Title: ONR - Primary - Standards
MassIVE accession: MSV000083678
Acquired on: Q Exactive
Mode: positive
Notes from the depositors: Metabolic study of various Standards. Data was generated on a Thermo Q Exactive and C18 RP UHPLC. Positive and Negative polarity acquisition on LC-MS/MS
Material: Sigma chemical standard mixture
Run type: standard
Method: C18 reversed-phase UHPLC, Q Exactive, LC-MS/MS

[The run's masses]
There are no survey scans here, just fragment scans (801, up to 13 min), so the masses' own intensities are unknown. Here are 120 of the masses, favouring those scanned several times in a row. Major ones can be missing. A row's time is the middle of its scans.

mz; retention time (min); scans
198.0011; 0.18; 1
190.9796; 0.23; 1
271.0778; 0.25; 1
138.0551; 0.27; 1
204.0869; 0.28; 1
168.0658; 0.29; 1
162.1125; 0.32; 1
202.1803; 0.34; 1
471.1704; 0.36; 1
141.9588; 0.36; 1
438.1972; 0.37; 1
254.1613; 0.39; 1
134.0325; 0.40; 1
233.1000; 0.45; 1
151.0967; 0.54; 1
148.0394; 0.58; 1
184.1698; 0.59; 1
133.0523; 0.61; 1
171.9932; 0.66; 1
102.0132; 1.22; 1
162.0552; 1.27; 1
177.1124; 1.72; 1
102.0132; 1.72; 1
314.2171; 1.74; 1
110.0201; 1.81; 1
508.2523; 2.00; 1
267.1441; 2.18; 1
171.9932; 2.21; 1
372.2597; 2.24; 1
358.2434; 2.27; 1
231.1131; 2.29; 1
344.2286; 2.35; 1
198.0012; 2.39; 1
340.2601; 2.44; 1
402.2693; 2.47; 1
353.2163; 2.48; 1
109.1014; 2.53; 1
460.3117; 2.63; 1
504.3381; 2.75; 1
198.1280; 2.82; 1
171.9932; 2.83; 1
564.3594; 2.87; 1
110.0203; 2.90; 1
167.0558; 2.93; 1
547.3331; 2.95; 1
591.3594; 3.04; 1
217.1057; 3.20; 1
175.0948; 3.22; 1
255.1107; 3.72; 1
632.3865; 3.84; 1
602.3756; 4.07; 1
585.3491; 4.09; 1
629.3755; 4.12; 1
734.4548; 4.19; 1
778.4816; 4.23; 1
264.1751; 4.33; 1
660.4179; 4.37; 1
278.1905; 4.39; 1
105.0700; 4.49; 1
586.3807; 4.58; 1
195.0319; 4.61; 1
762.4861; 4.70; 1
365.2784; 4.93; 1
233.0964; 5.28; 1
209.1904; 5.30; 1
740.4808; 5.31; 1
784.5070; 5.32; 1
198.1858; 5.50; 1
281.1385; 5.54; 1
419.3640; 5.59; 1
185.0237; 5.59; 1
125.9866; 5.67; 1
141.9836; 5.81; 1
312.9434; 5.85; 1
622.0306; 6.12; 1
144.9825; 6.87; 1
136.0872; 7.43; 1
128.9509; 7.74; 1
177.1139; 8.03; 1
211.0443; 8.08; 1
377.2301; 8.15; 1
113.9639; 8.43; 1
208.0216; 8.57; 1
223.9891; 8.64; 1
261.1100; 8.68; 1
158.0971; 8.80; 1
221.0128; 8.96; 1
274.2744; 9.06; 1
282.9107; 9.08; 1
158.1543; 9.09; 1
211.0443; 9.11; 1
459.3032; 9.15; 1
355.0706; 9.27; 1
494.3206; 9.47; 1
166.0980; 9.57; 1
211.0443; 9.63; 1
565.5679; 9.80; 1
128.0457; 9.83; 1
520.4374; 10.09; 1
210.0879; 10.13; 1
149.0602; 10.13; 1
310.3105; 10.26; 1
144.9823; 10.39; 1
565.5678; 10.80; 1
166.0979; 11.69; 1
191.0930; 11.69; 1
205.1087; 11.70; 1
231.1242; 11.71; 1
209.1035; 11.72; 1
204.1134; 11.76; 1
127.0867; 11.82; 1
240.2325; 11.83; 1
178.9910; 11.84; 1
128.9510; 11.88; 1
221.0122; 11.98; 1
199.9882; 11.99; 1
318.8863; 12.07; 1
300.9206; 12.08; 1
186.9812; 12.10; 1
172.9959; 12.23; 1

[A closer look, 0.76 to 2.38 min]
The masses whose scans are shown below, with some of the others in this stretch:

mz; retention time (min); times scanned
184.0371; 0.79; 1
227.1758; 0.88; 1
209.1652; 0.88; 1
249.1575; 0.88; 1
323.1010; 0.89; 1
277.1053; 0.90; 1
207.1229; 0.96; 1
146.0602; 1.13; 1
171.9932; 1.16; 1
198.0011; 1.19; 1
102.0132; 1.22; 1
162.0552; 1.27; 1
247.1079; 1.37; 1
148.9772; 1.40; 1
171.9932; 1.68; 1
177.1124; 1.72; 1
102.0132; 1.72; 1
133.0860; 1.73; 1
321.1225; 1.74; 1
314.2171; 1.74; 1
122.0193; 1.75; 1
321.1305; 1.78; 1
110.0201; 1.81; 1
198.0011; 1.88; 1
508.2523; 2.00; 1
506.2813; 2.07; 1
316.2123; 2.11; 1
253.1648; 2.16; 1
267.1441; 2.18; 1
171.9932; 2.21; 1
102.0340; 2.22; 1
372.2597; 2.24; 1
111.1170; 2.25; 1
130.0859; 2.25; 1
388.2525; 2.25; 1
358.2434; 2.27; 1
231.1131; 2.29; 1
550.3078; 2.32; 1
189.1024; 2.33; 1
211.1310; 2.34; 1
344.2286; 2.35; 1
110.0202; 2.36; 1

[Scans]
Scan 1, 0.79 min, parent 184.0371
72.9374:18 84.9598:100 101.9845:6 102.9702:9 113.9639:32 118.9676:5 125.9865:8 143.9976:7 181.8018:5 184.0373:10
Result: Reads as inorganic or metal-containing ion.

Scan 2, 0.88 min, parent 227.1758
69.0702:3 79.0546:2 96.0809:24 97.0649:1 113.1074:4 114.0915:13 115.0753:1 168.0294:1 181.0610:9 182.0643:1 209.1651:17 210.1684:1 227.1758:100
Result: The ion is C12H23N2O2+.
Assigned peaks:
69.0702: C5H9+
79.0546: C6H7+
96.0809: C6H10N+
113.1074: C6H13N2+
114.0915: C6H12NO+
115.0753: C6H11O2+
209.1651: C12H21N2O+ loss of H2O
227.1758: precursor

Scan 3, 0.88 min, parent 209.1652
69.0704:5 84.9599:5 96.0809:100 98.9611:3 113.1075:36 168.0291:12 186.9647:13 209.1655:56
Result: The ion is C12H21N2O+.
Structure candidates for C12H20N2O [M+H]+, most likely first:
0.12 1-(3,4,5,6-tetrahydro-2H-azepin-7-yl)azepan-2-one, O=C1CCCCCN1C1=NCCCCC1
0.88 something else
Assigned peaks:
69.0704: C5H9+
96.0809: C6H10N+
113.1075: C6H13N2+ loss of C6H8O
209.1655: precursor

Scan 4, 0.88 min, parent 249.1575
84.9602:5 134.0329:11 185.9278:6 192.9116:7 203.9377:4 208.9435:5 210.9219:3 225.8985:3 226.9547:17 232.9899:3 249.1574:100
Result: The ion is C12H22N2NaO2+. This ion alone may not settle the call.

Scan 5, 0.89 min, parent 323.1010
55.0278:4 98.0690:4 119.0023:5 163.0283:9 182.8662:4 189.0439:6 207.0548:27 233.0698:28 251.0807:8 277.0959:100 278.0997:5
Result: Reads as metal adduct ion.

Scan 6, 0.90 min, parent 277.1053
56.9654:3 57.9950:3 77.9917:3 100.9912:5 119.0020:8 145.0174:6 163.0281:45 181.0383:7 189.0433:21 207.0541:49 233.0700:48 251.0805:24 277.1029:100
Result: Reads as calcium adduct ion (CaC7H22N2O5Na+).

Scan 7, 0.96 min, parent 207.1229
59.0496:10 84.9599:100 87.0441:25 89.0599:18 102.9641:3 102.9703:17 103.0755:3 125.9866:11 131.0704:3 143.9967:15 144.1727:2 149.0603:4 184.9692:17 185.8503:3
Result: Ion C9H19O5+, likely [M+H]+ of C9H18O5; structure open. Much of the strong signal is not assigned to this ion.

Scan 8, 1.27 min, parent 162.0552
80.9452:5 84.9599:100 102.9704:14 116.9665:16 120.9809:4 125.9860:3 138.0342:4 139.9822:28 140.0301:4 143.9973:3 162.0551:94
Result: Reads as metal adduct ion.

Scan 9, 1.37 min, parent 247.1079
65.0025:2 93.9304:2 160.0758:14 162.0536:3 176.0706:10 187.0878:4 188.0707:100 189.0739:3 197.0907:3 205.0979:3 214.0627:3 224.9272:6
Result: Ion C13H15N2O3+, likely [M+H]+ of C13H14N2O3; structure open.
Structure candidates, most likely first:
0.08 CC(=O)N(C=O)CCc1c[nH]c2ccc(O)cc12 as [M+H]+ (in silico)
0.08 N-gamma-Acetyl-N-2-formyl-5-methoxykynurenamine, COc1ccc(NC=O)c(C(=O)CCNC(C)=O)c1 as [M+H-H2O]+
0.07 CC(=O)C(=O)NCCc1c[nH]c2ccc(O)cc12 as [M+H]+ (in silico)
0.77 something else
Assigned peaks:
160.0758: C10H10NO+ loss of C3H5NO2
176.0706: C10H10NO2+ loss of C3H5NO
187.0878: C11H11N2O+ loss of C2H4O2
188.0707: C11H10NO2+ loss of C2H5NO

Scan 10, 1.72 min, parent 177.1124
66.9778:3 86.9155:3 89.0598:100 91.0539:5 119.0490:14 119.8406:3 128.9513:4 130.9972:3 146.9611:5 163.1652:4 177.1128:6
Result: The ion is C8H17O4+.
Assigned peaks:
89.0598: C4H9O2+ loss of C4H8O2
91.0539: C7H7+
177.1128: precursor

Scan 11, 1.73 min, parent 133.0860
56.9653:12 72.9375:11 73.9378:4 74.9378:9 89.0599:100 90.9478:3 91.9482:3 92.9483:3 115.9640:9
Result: Ion C6H13O3+, likely [M+H]+ of C6H12O3; structure open.
Structure candidates for C6H12O3 [M+H]+, most likely first:
0.34 Paraldehyde, CC1OC(C)OC(C)O1
0.19 9-Crown-3, C1COCCOCCO1
0.47 something else
Assigned peaks:
89.0599: C4H9O2+ loss of C2H4O

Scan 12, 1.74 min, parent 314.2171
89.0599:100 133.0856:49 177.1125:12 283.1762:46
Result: Ion C13H32NO7+, likely [M+NH4]+ of C13H28O7; structure open.
Structure candidates for C13H28O7 [M+NH4]+, most likely first:
0.46 hexaethylene glycol monomethyl ether, COCCOCCOCCOCCOCCOCCO
0.54 something else
Assigned peaks:
89.0599: C4H9O2+
133.0856: C6H13O3+
283.1762: C12H27O7+ loss of CH5N

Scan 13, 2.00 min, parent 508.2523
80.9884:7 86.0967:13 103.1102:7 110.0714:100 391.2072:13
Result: By mass alone: 110.0714 C5H8N3+, 86.0967 C5H12N+. Commonly read as 110.0714 (histidine immonium), though other structures fit.

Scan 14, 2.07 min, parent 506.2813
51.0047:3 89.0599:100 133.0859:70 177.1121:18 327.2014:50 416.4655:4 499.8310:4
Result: Ion C20H44NO13+, likely [M+NH4]+ of C20H40O13; structure open. Class: Organooxygen compounds.
Structure candidates for C20H40O13 [M+NH4]+, most likely first:
0.20 OCCOCCOCCOCCOCCOCCOCCOC1OC(CO)C(O)C(O)C1O (in silico)
0.80 something else
Assigned peaks:
89.0599: C4H9O2+
133.0859: C6H13O3+
177.1121: C8H17O4+
327.2014: C14H31O8+

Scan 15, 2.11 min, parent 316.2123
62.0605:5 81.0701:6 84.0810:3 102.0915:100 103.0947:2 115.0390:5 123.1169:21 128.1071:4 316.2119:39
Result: Ion C16H30NO5+, likely [M+H]+ of C16H29NO5; structure open. Class: Fatty Acyls.
Structure candidates for C16H29NO5 [M+H]+, most likely first:
0.11 COC(=O)CCC(=O)OCCN1C(C)(C)CC(O)CC1(C)C
0.03 CC1(C)CC(OC(=O)CCCC(=O)O)CC(C)(C)N1CCO (in silico)
0.03 COC(=O)CCC(=O)OC1CC(C)(C)N(CCO)C(C)(C)C1 (in silico)
0.83 something else
Assigned peaks:
62.0605: C2H8NO+
81.0701: C6H9+
102.0915: C5H12NO+
115.0390: C5H7O3+
123.1169: C9H15+
316.2119: precursor

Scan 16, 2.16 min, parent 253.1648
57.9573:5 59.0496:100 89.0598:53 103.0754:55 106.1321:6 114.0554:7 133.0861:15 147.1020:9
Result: C11H24O6, seen as [M+H]+. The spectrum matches 2,5,8,11,14-Pentaoxahexadecan-16-ol, C(COC)OCCOCCOCCOCCO (MSI level 2). (Organic oxygen compounds / Organooxygen compounds).
Assigned peaks:
59.0496: C3H7O+
89.0598: C4H9O2+
103.0754: C5H11O2+ (piece *CCOCCOC)
133.0861: C6H13O3+
147.1020: C7H15O3+ (piece *CCOCCOCCOC)

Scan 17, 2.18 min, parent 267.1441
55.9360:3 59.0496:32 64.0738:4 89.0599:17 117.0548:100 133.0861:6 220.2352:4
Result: Ion C11H23O7+, likely [M+H]+ of C11H22O7; structure open. Class: Carboxylic acids and derivatives.
Structure candidates for C11H22O7 [M+H]+, most likely first:
0.26 COC(=O)COCCOCCOCCOCCO
0.74 something else
Assigned peaks:
59.0496: C3H7O+
89.0599: C4H9O2+
117.0548: C5H9O3+
133.0861: C6H13O3+

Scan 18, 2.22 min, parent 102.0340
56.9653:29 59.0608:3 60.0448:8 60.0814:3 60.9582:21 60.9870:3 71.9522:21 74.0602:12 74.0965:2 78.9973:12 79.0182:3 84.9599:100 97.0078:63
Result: Unknown.

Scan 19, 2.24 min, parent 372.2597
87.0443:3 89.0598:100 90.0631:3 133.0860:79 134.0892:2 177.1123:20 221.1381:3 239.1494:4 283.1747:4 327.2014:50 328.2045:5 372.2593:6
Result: Ion C16H38NO8+, likely [M+NH4]+ of C16H34O8; structure open. Class: Organooxygen compounds.
Structure candidates for C16H34O8 [M+NH4]+, most likely first:
0.20 CCOCCOCCOCCOCCOCCOCCOCCO
0.80 something else
Assigned peaks:
89.0598: C4H9O2+
133.0860: C6H13O3+
177.1123: C8H17O4+
327.2014: C14H31O8+ loss of C2H7N
372.2593: precursor

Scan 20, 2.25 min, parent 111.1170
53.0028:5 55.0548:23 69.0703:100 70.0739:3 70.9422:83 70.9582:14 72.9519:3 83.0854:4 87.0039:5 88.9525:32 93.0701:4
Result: The ion is C8H15+.

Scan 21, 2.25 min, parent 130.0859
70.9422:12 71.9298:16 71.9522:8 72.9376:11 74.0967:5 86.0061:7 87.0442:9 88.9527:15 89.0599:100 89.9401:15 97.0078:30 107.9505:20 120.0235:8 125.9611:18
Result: Tentative composition C6H12NO2+. The call may need more than this one scan. Much of the strong signal is not assigned to this ion.

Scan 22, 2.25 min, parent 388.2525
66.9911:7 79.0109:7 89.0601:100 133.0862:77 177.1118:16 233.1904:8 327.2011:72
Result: Likely Octaethylene glycol, OCCOCCOCCOCCOCCOCCOCCOCCO (C16H34O9, [M+NH4]+). Class: Organooxygen compounds.
Structure candidates for C16H34O9 [M+NH4]+, most likely first:
0.87 Octaethylene glycol, OCCOCCOCCOCCOCCOCCOCCOCCO
0.13 something else
Assigned peaks:
89.0601: C4H9O2+ (piece *CCOCCO)
133.0862: C6H13O3+ (piece *CCOCCOCCO)
177.1118: C8H17O4+ (piece *CCOCCOCCOCCO)
327.2011: C14H31O8+ (piece *OCCOCCOCCOCCOCCOCCOCCO)

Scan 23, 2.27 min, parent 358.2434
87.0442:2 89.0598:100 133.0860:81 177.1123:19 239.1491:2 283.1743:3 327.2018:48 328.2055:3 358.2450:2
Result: Ion C15H36NO8+, likely [M+NH4]+ of C15H32O8; structure open.
Assigned peaks:
89.0598: C4H9O2+
133.0860: C6H13O3+
177.1123: C8H17O4+
327.2018: C14H31O8+ loss of CH5N
358.2450: precursor

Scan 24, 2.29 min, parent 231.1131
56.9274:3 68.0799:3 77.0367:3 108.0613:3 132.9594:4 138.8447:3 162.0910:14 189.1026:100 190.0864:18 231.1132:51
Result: The ion is C13H15N2O2+.
Structure candidates for C13H14N2O2 [M+H]+, most likely first:
0.09 COc1ccc2[nH]c3c(c2c1)CCN3C(C)=O
0.04 1-(7-methoxy-2-methyl-1,3-benzodiazepin-3-yl)ethanone, COc1ccc2c(c1)C=CN(C(C)=O)C(C)=N2
0.87 something else
Assigned peaks:
162.0910: C10H12NO+ loss of C3H3NO
189.1026: C11H13N2O+ loss of C2H2O
190.0864: C11H12NO2+ loss of C2H3N
231.1132: precursor

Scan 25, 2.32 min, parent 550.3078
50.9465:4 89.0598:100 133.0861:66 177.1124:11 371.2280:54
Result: Ion C22H48NO14+, likely [M+NH4]+ of C22H44O14; structure open. Class: Organooxygen compounds.
Structure candidates for C22H44O14 [M+NH4]+, most likely first:
0.20 OCCOCCOCCOCCOCCOCCOCCOCCOC1OC(CO)C(O)C(O)C1O (in silico)
0.80 something else
Assigned peaks:
89.0598: C4H9O2+
133.0861: C6H13O3+
177.1124: C8H17O4+
371.2280: C16H35O9+

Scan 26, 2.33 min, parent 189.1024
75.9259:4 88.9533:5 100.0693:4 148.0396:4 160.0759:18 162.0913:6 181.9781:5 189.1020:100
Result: Ion C11H13N2O+, likely [M+H]+ of C11H12N2O; structure open.
Structure candidates for C11H12N2O [M+H]+, most likely first:
0.07 5-Hydroxytryptoline, Oc1ccc2[nH]c3c(c2c1)CCNC3
0.07 7,11-diazatricyclo[7.3.1.02,7]trideca-2,4,10-trien-6-one, O=c1cccc2n1CC1C=NCC2C1
0.06 Dehydrocytisine, O=c1cccc2n1CC1CN=CC2C1
0.80 something else
Assigned peaks:
160.0759: C10H10NO+ loss of CH3N
162.0913: C10H12NO+ loss of HCN
189.1020: precursor

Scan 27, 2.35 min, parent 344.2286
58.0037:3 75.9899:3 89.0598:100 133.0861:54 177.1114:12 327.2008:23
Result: heptaethylene glycol, OCCOCCOCCOCCOCCOCCOCCO; C14H30O8, [M+NH4]+. No standard was run. Class: Organooxygen compounds.
Structure candidates for C14H30O8 [M+NH4]+, most likely first:
0.96 heptaethylene glycol, OCCOCCOCCOCCOCCOCCOCCO
0.04 something else
Assigned peaks:
89.0598: C4H9O2+ (piece *CCOCCO)
133.0861: C6H13O3+ (piece *CCOCCOCCO)
177.1114: C8H17O4+ (piece *CCOCCOCCOCCO)
327.2008: C14H31O8+ loss of NH3

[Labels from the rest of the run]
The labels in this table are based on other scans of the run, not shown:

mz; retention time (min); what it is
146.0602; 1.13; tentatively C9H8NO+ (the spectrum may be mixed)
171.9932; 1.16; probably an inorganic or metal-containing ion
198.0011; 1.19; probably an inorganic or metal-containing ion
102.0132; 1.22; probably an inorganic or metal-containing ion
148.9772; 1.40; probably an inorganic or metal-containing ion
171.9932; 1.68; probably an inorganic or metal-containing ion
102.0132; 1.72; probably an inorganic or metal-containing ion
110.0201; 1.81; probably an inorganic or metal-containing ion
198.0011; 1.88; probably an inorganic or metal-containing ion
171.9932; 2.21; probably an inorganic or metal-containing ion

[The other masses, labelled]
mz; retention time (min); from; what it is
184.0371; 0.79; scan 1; probably an inorganic or metal-containing ion
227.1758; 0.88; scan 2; C12H23N2O2+
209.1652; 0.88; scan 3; C12H21N2O+
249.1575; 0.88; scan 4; probably C12H22N2NaO2+
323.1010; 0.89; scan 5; probably a metal adduct ion
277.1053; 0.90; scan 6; probably a calcium adduct ion
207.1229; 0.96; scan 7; probably C9H18O5 [M+H]+ (the spectrum may be mixed)
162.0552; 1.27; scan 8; probably a metal adduct ion
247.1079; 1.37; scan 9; probably C13H14N2O3 [M+H]+
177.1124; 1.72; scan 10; C8H17O4+
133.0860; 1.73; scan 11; probably C6H12O3 [M+H]+
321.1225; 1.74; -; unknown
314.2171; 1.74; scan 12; probably C13H28O7 [M+NH4]+
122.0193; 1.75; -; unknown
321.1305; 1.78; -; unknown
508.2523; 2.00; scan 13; unknown
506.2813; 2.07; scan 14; probably C20H40O13 [M+NH4]+
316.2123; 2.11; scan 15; probably C16H29NO5 [M+H]+
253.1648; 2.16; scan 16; putatively 2,5,8,11,14-Pentaoxahexadecan-16-ol, C11H24O6 [M+H]+, usually a lab contaminant
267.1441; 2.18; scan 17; probably C11H22O7 [M+H]+
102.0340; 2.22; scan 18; unknown
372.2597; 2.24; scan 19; probably C16H34O8 [M+NH4]+, in a PEG-type series, so probably a contaminant
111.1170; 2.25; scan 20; probably C8H15+
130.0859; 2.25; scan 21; tentatively C6H12NO2+ (the spectrum may be mixed)
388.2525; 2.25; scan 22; likely Octaethylene glycol, C16H34O9 [M+NH4]+, usually a lab contaminant
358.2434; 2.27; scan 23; probably C15H32O8 [M+NH4]+, in a PEG-type series, so probably a contaminant
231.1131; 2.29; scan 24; C13H15N2O2+
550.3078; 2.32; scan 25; probably C22H44O14 [M+NH4]+
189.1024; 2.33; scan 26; probably C11H12N2O [M+H]+
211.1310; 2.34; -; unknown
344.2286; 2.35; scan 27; heptaethylene glycol, C14H30O8 [M+NH4]+, usually a lab contaminant
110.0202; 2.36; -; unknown